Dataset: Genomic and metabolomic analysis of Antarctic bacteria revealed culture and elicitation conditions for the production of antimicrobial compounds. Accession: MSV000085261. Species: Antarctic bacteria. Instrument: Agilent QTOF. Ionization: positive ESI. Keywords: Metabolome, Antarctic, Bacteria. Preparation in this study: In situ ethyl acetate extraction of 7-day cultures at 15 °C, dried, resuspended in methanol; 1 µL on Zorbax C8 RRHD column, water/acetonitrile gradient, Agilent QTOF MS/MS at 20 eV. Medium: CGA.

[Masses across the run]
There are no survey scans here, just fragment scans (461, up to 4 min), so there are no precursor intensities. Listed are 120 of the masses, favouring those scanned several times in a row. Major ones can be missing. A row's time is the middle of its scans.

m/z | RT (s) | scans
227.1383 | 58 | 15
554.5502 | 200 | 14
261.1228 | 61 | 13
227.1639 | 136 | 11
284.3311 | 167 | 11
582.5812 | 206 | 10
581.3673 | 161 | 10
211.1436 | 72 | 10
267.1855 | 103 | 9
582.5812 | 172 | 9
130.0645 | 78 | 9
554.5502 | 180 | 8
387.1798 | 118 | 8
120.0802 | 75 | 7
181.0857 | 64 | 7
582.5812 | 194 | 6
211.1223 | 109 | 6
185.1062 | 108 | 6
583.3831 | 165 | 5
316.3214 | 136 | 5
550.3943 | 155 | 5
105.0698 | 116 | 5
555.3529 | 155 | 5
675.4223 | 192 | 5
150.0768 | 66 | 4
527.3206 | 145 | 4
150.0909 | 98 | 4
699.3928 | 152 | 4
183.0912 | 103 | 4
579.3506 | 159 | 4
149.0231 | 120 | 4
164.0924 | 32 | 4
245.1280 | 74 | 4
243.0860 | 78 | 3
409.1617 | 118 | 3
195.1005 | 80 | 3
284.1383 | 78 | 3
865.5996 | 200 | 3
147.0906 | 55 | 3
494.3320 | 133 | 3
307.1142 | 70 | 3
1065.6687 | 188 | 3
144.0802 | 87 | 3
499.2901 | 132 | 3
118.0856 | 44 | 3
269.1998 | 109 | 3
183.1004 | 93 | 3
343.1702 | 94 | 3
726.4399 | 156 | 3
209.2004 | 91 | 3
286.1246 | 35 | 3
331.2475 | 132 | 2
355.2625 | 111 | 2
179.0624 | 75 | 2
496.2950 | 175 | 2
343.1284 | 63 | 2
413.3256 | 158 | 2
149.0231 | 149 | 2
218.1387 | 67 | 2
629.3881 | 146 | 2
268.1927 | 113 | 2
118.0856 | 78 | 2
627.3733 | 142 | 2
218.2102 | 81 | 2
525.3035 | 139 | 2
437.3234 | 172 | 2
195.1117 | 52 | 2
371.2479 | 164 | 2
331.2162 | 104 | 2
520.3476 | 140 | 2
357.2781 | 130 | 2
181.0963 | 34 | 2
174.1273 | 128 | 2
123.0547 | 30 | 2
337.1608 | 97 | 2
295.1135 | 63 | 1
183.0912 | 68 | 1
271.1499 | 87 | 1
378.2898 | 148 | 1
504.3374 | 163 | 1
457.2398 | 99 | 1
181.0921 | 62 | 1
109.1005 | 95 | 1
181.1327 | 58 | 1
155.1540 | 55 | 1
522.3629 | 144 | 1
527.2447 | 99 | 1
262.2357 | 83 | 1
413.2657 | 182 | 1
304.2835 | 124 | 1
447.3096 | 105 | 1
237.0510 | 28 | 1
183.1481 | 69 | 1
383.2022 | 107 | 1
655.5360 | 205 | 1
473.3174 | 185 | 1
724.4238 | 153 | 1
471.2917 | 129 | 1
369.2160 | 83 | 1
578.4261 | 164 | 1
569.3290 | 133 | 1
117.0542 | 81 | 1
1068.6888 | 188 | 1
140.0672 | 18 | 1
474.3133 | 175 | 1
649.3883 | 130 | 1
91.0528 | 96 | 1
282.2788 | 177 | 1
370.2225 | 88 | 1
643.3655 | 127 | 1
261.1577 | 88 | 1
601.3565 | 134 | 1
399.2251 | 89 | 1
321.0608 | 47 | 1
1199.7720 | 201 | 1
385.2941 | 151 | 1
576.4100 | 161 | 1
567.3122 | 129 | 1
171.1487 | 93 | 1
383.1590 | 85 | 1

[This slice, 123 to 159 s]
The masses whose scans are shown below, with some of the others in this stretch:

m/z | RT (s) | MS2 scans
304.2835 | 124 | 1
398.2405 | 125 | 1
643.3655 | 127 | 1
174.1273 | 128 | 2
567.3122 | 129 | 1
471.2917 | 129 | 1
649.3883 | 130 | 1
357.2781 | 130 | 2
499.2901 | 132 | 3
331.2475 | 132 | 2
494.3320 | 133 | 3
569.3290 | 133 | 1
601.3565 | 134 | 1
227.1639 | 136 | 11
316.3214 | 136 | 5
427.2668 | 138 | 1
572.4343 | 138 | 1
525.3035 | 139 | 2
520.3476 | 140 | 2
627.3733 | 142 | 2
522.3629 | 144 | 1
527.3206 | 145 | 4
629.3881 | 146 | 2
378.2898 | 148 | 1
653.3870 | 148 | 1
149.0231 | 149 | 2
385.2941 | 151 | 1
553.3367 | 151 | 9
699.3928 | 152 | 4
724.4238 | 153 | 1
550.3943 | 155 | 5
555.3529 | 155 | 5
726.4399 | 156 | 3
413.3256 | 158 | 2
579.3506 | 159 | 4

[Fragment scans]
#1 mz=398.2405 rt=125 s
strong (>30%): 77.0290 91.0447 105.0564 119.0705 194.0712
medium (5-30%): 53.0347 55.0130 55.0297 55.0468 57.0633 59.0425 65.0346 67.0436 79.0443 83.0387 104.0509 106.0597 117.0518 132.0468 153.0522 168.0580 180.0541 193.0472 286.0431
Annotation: Ion formula probably C21H33N3NaO3+. Another ion of the same compound would help confirm this.

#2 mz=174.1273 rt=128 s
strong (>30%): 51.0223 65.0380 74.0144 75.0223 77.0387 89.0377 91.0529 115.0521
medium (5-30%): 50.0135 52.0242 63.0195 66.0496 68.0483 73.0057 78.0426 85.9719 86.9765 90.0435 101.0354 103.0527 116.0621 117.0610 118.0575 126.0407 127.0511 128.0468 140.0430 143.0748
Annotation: The ion is C12H16N+. (p = 1.00).
Annotated peaks:
  51.0223 = C4H3+ loss of C8H13N
  65.0380 = C5H5+ loss of C7H11N
  68.0483 = C4H6N+ loss of C8H10
  77.0387 = C6H5+ loss of C6H11N
  89.0377 = C7H5+ loss of C5H11N
  91.0529 = C7H7+ loss of C5H9N
  103.0527 = C8H7+ loss of C4H9N

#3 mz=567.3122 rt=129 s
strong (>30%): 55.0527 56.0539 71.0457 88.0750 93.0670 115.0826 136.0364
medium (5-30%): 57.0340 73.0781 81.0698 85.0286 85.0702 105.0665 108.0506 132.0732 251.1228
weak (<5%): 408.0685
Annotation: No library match. Formula: undetermined. Low-mass fragments fit 88.0750 C4H10NO+, 85.0286 C4H5O2+, 81.0698 C6H9+, 57.0340 C3H5O+, 55.0527 C4H7+.

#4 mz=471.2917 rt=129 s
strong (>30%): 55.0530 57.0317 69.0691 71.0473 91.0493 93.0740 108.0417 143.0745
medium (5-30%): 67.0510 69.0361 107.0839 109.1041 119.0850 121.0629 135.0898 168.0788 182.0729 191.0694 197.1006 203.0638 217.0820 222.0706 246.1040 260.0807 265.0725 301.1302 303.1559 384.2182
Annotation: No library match. Formula: undetermined. Low-mass fragments fit 69.0691 C5H9+, 57.0317 C3H5O+, 55.0530 C4H7+.

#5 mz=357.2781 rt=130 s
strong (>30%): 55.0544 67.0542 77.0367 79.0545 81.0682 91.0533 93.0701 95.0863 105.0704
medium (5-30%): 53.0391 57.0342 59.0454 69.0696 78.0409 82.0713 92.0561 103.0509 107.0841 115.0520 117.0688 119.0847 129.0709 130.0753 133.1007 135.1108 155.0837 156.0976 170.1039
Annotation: Ion formula probably C24H37O2+. (p = 0.56).
Annotated peaks:
  53.0391 = C4H5+
  55.0544 = C4H7+
  57.0342 = C3H5O+
  67.0542 = C5H7+
  69.0696 = C5H9+
  79.0545 = C6H7+
  81.0682 = C6H9+
  91.0533 = C7H7+
  93.0701 = C7H9+
  95.0863 = C7H11+
  105.0704 = C8H9+
  107.0841 = C8H11+
  117.0688 = C9H9+
  119.0847 = C9H11+
  129.0709 = C10H9+
  133.1007 = C10H13+
  155.0837 = C12H11+

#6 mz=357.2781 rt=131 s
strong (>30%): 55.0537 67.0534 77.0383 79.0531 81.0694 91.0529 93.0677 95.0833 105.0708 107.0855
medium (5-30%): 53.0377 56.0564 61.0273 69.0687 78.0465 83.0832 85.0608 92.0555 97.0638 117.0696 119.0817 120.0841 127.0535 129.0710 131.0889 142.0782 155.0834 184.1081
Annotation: Ion formula probably C24H37O2+. (p = 0.56).
Annotated peaks:
  53.0377 = C4H5+
  55.0537 = C4H7+
  61.0273 = C2H5O2+
  67.0534 = C5H7+
  69.0687 = C5H9+
  77.0383 = C6H5+
  79.0531 = C6H7+
  81.0694 = C6H9+
  91.0529 = C7H7+
  97.0638 = C6H9O+
  105.0708 = C8H9+
  107.0855 = C8H11+
  117.0696 = C9H9+
  127.0535 = C10H7+
  129.0710 = C10H9+
  155.0834 = C12H11+

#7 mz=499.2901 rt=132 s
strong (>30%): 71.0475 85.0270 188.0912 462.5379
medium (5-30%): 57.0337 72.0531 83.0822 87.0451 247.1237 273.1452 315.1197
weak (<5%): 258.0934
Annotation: Likely formula C24H44O9 ([M+Na]+, ion C24H44NaO9+). Another ion of the same compound would help confirm this. (p = 0.90).
Annotated peaks:
  57.0337 = C3H5O+
  71.0475 = C4H7O+
  87.0451 = C4H7O2+

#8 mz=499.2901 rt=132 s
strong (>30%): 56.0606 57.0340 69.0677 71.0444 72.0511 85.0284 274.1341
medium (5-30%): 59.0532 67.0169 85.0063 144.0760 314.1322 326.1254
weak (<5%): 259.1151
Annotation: The ion is C24H44NaO9+. Another ion of the same compound would help confirm this.

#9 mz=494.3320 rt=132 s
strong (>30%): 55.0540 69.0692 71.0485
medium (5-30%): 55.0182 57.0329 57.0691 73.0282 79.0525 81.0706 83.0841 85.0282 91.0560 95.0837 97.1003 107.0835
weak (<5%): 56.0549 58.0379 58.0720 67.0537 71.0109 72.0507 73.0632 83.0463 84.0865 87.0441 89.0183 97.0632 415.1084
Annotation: Comes out with scan 7, and together they fit one molecule, C24H44O9, as [M+Na]+ there and [M+NH4]+ here. So this ion is probably C24H48NO9+.
Annotated peaks:
  55.0182 = C3H3O+
  55.0540 = C4H7+
  57.0329 = C3H5O+
  57.0691 = C4H9+
  67.0537 = C5H7+
  69.0692 = C5H9+
  71.0485 = C4H7O+
  73.0282 = C3H5O2+
  79.0525 = C6H7+
  81.0706 = C6H9+
  83.0841 = C6H11+
  85.0282 = C4H5O2+
  87.0441 = C4H7O2+
  95.0837 = C7H11+
  97.1003 = C7H13+

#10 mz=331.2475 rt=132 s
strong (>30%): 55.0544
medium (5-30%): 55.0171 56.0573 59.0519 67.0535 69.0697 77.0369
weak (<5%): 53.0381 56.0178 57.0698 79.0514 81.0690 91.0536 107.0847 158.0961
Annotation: Likely formula C18H34O5 ([M+H]+, ion C18H35O5+). (p = 0.86).
Annotated peaks:
  53.0381 = C4H5+
  55.0171 = C3H3O+
  55.0544 = C4H7+
  67.0535 = C5H7+
  69.0697 = C5H9+
  77.0369 = C6H5+
Possible structures for C18H34O5 [M+H]+ (probability):
  9-(9-hydroxynonoxy)-9-oxononanoic acid, O=C(O)CCCCCCCC(=O)OCCCCCCCCCO, p=10%
  9-(9-hydroxynonanoyloxy)nonanoic acid, O=C(O)CCCCCCCCOC(=O)CCCCCCCCO, p=6%
  10-(8-hydroxyoctoxy)-10-oxodecanoic acid, O=C(O)CCCCCCCCC(=O)OCCCCCCCCO, p=6%
  O=C(O)CCCCCCC(=O)OCCCCCCCCCCO (in silico), p=4%
  other, p=74%

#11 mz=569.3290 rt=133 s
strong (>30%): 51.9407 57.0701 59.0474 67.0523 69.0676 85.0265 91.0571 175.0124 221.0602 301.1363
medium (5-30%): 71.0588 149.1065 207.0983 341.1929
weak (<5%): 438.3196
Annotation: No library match. Formula: undetermined. Low-mass fragments fit 71.0588 C3H7N2+, 59.0474 C3H7O+, 57.0701 C4H9+.

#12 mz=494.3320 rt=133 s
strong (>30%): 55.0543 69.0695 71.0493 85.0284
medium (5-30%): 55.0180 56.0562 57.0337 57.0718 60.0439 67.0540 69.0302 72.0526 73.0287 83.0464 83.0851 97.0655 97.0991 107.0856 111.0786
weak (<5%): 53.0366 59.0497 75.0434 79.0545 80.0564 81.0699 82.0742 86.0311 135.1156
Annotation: Appears at about the same time as scan 7, and together they fit one molecule, C24H44O9, as [M+Na]+ there and [M+NH4]+ here. The ion is then C24H48NO9+.
Annotated peaks:
  55.0180 = C3H3O+
  55.0543 = C4H7+
  57.0337 = C3H5O+
  67.0540 = C5H7+
  69.0695 = C5H9+
  71.0493 = C4H7O+
  73.0287 = C3H5O2+
  81.0699 = C6H9+
  83.0851 = C6H11+
  85.0284 = C4H5O2+
  97.0655 = C6H9O+
  107.0856 = C8H11+
  111.0786 = C7H11O+

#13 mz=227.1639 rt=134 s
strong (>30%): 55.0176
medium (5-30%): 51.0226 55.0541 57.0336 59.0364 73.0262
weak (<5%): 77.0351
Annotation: Likely formula C13H22O3 ([M+H]+, ion C13H23O3+). (p = 0.92).
Annotated peaks:
  51.0226 = C4H3+ loss of C9H20O3
  55.0176 = C3H3O+ loss of C10H20O2
  55.0541 = C4H7+ loss of C9H16O3
  57.0336 = C3H5O+ loss of C10H18O2
Possible structures for C13H22O3 [M+H]+ (probability):
  8-ethenoxyoctyl prop-2-enoate, C=COCCCCCCCCOC(=O)C=C, p=12%
  other, p=88%

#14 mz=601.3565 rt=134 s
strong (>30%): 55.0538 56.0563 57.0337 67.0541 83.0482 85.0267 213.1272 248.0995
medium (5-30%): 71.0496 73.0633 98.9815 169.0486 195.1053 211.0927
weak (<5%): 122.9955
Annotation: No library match. Formula: undetermined. Low-mass fragments fit 67.0541 C5H7+, 57.0337 C3H5O+, 55.0538 C4H7+.

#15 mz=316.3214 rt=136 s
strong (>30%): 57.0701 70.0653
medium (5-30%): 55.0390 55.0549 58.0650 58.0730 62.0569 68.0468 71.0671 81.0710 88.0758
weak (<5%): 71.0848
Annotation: [M+H]+ of C19H41NO2; a weak lead is 2-[2-hydroxyethyl(pentadecyl)amino]ethanol, CCCCCCCCCCCCCCCN(CCO)CCO or something close to it. (p = 0.55). Class: Organonitrogen compounds.
Annotated peaks:
  55.0549 = C4H7+
  57.0701 = C4H9+
  58.0650 = C3H8N+
  70.0653 = C4H8N+
  81.0710 = C6H9+
  88.0758 = C4H10NO+

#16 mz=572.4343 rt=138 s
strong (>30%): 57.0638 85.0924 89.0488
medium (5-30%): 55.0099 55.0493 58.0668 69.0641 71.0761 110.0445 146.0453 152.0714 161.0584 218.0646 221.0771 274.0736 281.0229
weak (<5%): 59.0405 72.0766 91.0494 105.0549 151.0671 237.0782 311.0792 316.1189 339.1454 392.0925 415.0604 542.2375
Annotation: The ion is C28H62NO10+. A better scan would help confirm this. Much of the strong signal is not assigned to this ion.

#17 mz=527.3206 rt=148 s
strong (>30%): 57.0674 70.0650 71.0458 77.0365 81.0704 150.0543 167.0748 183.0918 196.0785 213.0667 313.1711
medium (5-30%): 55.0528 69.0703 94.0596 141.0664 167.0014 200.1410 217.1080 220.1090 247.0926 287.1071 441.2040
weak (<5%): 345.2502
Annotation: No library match. Formula: undetermined. Low-mass fragments fit 81.0704 C6H9+, 70.0650 C4H8N+, 69.0703 C5H9+, 55.0528 C4H7+. Often a marker: 70.0650 (proline immonium); isomers are possible.

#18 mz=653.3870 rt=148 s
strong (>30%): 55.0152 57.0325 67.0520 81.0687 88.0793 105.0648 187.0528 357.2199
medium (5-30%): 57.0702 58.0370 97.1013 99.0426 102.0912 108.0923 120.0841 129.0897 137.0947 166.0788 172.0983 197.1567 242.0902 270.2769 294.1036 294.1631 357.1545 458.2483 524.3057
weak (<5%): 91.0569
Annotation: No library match. Formula: undetermined. Low-mass fragments fit 97.1013 C7H13+, 57.0702 C4H9+, 57.0325 C3H5O+.

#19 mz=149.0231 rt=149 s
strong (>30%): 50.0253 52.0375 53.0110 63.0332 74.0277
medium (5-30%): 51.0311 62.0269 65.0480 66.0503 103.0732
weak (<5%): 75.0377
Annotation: Ion formula probably C8H5O3+. Much of the strong signal is not assigned to this ion.

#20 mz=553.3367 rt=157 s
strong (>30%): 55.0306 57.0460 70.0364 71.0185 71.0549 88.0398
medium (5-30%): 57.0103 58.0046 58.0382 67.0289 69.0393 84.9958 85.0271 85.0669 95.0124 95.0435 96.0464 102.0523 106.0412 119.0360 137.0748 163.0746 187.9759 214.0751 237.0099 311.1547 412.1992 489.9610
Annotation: Ion formula probably C28H50NaO9+. Another ion of the same compound would help confirm this. Much of the strong signal is not assigned to this ion.

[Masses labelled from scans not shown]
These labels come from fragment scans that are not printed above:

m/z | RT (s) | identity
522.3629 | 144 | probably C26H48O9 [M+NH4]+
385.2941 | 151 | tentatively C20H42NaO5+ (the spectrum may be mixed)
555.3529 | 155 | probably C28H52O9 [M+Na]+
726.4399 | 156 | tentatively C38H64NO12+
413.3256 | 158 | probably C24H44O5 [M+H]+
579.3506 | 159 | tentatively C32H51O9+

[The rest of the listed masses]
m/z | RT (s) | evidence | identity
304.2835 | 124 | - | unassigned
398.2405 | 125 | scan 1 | tentatively C21H33N3NaO3+
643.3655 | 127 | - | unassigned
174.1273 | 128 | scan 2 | C12H16N+
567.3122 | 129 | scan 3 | unassigned
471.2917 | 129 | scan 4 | unassigned
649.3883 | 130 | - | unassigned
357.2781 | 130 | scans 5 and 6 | tentatively C24H37O2+
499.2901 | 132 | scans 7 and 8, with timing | probably [M+Na]+ of the molecule that gives 494.3320 (C24H44O9)
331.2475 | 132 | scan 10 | probably C18H34O5 [M+H]+
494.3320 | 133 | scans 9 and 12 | probably C24H44O9 [M+NH4]+
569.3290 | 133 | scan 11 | unassigned
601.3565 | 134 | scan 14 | unassigned
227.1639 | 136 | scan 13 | probably C13H22O3 [M+H]+
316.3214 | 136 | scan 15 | tentatively 2-[2-hydroxyethyl(pentadecyl)amino]ethanol or an isomer, C19H41NO2 [M+H]+, usually a lab contaminant
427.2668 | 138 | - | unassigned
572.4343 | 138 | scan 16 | probably C28H62NO10+ (the spectrum may be mixed)
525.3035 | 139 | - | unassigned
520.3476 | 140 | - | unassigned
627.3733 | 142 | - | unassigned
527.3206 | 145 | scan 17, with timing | probably [M+Na]+ of the molecule that gives 522.3629 (C26H48O9)
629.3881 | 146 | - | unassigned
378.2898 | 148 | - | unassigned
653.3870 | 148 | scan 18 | unassigned
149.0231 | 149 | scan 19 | tentatively C8H5O3+ (the spectrum may be mixed)
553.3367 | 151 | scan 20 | tentatively C28H50NaO9+ (the spectrum may be mixed)
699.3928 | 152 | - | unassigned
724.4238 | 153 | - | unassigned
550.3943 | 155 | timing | probably [M+NH4]+ of the molecule that gives 555.3529 (C28H52O9)

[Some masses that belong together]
- At 133 s, 2 masses probably come from one molecule, C24H44O9: 494.3320 [M+NH4]+ and 499.2901 [M+Na]+.
- At 144 s, 2 masses probably come from one molecule, C26H48O9: 522.3629 [M+NH4]+ and 527.3206 [M+Na]+.
- At 155 s, 2 masses probably come from one molecule, C28H52O9: 555.3529 [M+Na]+ and 550.3943 [M+NH4]+.